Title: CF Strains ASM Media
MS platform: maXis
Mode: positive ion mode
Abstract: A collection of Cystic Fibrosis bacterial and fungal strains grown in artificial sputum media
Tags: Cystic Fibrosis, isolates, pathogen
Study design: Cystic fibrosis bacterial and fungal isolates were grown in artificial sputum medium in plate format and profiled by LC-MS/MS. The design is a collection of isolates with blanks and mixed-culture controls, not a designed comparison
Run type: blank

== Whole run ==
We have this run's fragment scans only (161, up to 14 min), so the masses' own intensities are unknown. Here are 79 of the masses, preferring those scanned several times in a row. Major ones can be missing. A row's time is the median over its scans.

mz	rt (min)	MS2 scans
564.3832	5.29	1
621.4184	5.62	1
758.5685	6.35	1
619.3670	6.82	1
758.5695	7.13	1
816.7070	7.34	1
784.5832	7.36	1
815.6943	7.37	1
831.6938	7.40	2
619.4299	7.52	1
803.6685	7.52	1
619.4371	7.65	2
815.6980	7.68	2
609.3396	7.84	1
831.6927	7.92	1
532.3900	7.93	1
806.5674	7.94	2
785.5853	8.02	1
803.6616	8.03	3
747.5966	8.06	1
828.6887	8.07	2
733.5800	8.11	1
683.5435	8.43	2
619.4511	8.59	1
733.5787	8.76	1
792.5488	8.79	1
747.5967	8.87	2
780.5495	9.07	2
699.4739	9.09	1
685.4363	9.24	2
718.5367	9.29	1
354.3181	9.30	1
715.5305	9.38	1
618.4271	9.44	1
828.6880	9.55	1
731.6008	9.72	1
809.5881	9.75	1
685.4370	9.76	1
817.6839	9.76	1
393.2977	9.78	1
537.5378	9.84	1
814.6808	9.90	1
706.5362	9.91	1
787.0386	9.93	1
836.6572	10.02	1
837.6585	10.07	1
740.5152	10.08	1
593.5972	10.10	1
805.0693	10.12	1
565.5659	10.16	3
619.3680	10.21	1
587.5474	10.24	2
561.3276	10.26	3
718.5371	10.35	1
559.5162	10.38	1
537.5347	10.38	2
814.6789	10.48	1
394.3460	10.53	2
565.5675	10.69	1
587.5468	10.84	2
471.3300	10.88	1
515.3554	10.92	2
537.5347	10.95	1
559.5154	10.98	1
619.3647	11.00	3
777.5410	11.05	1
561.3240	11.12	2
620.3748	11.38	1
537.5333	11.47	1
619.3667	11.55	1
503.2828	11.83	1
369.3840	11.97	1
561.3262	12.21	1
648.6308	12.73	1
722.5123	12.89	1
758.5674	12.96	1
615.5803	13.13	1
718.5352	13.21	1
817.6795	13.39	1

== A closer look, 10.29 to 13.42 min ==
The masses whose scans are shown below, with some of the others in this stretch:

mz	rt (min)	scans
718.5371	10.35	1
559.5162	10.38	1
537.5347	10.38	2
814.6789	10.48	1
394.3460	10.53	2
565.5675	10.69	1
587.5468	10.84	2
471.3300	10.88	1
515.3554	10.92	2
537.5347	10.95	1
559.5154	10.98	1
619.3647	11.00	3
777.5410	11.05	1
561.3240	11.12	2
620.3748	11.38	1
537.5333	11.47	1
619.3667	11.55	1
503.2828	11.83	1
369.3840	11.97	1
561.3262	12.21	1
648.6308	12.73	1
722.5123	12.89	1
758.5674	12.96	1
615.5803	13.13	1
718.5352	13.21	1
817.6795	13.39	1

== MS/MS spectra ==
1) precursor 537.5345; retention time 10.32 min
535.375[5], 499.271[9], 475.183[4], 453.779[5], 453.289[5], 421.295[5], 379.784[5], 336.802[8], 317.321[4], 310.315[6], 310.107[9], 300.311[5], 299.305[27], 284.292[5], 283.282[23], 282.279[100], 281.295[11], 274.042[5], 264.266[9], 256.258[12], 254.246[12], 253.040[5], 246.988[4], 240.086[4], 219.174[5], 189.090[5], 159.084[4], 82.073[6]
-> Tentative composition C34H69N2O2+.
Possible structures for C34H68N2O2 [M+H]+ (probability):
- 0.29 N-[2-(hexadecanoylamino)ethyl]hexadecanamide, CCCCCCCCCCCCCCCC(=O)NCCNC(=O)CCCCCCCCCCCCCCC
- 0.71 none of these
Annotated peaks:
- 299.305 = C18H39N2O+
- 282.279 = C18H36NO+
- 281.295 = C18H37N2+
- 254.246 = C16H32NO+
- 219.174 = C15H23O+

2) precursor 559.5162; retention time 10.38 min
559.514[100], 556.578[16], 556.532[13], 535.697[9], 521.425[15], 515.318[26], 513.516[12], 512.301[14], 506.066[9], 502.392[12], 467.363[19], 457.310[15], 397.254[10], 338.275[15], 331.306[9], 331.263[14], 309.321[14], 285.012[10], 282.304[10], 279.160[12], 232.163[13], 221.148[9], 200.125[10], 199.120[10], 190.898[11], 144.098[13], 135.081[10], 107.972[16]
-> Tentative composition C34H68N2NaO2+. This ion alone may not settle the call.

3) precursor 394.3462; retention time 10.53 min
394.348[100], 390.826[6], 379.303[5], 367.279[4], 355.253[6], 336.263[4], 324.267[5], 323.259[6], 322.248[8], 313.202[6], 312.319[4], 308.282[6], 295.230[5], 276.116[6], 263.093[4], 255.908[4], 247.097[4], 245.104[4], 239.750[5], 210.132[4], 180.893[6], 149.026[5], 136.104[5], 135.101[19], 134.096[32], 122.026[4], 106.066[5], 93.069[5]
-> The ion is C28H44N+. This scan alone may not settle the call.

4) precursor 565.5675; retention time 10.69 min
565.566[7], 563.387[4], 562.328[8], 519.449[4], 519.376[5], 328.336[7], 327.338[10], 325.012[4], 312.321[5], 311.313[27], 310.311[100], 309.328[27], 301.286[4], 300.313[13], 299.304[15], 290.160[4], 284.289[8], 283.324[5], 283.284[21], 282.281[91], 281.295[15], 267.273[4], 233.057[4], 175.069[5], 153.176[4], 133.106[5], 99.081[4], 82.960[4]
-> [M+H]+ of C36H72N2O2; probably N-[2-(hexadecanoylamino)ethyl]octadecanamide, CCCCCCCCCCCCCCCCCC(=O)NCCNC(=O)CCCCCCCCCCCCCCC or a near isomer.
Annotated peaks:
- 565.566 = C36H73N2O2+ (precursor)
- 327.338 = C20H43N2O+
- 310.311 = C20H40NO+
- 309.328 = C20H41N2+
- 301.286 = C17H37N2O2+
- 299.304 = C18H39N2O+
- 282.281 = C18H36NO+
- 281.295 = C18H37N2+

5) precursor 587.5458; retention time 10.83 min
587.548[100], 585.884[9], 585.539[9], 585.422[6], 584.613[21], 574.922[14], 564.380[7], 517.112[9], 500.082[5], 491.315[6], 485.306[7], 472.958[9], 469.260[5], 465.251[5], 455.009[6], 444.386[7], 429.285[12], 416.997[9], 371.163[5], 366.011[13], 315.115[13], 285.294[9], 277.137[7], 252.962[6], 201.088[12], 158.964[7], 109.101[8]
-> The ion is C36H72N2NaO2+. This ion alone may not settle the call.

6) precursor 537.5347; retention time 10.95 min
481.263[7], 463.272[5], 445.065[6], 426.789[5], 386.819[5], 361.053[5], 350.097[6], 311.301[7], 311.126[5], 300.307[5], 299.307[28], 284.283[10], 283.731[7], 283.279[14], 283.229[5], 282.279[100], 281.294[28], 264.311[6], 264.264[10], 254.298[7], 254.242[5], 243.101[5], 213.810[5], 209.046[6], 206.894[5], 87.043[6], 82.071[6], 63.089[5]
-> Tentative composition C34H69N2O2+. Class: Fatty Acyls.
Possible structures for C34H68N2O2 [M+H]+ (probability):
- 0.38 N-[2-(hexadecanoylamino)ethyl]hexadecanamide, CCCCCCCCCCCCCCCC(=O)NCCNC(=O)CCCCCCCCCCCCCCC
- 0.03 2-hexyl-N-[2-(2-hexyldecanoylamino)ethyl]decanamide, CCCCCCCCC(CCCCCC)C(=O)NCCNC(=O)C(CCCCCC)CCCCCCCC
- 0.59 none of these
Annotated peaks:
- 299.307 = C18H39N2O+
- 282.279 = C18H36NO+
- 281.294 = C18H37N2+

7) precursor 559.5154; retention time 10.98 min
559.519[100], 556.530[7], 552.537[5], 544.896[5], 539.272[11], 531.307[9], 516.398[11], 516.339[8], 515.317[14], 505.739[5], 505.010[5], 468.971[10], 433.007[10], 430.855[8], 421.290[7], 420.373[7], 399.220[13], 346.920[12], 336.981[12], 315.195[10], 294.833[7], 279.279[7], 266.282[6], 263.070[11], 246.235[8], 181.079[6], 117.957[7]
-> Tentative composition C34H68N2NaO2+. This ion alone may not settle the call.

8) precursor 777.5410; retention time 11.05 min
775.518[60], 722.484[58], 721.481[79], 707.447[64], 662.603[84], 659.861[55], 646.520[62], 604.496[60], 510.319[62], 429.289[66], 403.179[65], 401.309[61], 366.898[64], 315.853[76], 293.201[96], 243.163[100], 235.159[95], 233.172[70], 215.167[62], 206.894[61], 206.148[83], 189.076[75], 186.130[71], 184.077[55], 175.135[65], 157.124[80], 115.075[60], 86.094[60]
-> Tentative composition C40H78N2O10P+.
Annotated peaks:
- 721.481 = C36H70N2O10P+
- 604.496 = C37H66NO5+
- 510.319 = C24H49NO8P+
- 429.289 = C22H42N2O4P+
- 189.076 = C8H13O5+
- 115.075 = C6H11O2+

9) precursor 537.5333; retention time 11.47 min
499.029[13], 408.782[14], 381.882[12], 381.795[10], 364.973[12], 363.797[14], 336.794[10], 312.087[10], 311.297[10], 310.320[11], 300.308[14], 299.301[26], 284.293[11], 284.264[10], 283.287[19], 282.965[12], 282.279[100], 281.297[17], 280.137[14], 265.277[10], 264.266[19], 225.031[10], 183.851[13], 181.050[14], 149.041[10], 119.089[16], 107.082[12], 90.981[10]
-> Tentative composition C34H69N2O2+. This scan alone may not settle the call. Much of the strong signal is not assigned to this ion.

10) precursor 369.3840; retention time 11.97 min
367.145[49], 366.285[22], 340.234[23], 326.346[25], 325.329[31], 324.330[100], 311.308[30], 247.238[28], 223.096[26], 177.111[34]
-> Tentative composition C23H49N2O+.

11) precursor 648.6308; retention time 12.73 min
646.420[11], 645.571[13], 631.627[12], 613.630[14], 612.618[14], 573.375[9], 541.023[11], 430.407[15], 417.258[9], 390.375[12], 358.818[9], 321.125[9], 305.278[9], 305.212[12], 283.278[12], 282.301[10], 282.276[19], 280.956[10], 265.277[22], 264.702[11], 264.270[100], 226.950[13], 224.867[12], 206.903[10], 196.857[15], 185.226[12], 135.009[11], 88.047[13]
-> Likely the lipid Cer 42:2;O2 (C42H81NO3, [M+H]+).

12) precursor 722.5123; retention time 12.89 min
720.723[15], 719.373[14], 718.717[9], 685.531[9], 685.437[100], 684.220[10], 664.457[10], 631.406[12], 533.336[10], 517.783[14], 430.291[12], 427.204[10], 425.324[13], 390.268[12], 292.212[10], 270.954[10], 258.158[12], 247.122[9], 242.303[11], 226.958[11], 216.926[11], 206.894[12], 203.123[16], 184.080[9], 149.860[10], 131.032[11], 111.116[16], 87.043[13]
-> By mass alone: 111.116 C8H15+, 87.043 C4H7O2+. No confident formula. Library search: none.

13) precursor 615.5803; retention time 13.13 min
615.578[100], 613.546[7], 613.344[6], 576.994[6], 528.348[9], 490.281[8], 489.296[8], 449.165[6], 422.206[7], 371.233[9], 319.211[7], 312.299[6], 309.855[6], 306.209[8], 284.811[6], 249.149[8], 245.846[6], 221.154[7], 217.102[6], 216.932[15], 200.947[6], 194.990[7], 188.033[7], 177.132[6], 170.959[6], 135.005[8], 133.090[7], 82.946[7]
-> Tentative composition C38H76N2NaO2+. This ion alone may not settle the call.

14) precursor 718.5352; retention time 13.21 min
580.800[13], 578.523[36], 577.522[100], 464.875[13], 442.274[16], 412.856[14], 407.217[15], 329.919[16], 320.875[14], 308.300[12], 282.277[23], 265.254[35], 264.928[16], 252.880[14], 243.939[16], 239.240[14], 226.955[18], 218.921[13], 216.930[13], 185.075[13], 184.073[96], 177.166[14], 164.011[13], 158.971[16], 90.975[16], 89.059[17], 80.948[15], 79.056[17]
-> The ion is C39H77NO8P+. Much of the strong signal is not assigned to this ion.

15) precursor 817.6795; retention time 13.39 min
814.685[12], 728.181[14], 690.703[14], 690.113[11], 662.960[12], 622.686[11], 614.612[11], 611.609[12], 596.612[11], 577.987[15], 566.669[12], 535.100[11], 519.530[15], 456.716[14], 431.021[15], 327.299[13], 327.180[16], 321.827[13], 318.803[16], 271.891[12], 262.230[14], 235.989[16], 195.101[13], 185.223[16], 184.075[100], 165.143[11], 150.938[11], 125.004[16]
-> A weak lead: PC O-38:2, C46H90NO7P, [M+NH4]+.

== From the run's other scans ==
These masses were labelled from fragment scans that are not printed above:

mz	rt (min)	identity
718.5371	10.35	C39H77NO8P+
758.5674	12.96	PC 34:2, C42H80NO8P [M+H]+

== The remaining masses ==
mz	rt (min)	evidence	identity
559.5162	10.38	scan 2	tentatively C34H68N2NaO2+
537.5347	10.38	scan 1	tentatively C34H69N2O2+
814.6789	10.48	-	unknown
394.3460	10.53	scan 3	probably C28H44N+
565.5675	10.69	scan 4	likely N-[2-(hexadecanoylamino)ethyl]octadecanamide or an isomer, C36H72N2O2 [M+H]+, usually a lab contaminant
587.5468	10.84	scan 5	probably C36H72N2NaO2+
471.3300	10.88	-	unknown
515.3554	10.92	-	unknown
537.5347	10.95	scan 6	tentatively C34H69N2O2+
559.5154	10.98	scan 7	tentatively C34H68N2NaO2+
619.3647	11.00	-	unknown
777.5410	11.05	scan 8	tentatively C40H78N2O10P+
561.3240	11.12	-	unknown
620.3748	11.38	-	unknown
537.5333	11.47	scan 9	tentatively C34H69N2O2+ (the spectrum may be mixed)
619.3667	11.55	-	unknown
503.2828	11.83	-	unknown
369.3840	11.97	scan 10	tentatively C23H49N2O+
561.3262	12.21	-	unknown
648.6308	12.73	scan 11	likely Cer 42:2;O2, C42H81NO3 [M+H]+
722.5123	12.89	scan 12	unknown
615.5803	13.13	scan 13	tentatively C38H76N2NaO2+
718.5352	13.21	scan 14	probably C39H77NO8P+ (the spectrum may be mixed)
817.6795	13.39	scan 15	tentatively PC O-38:2, C46H90NO7P [M+NH4]+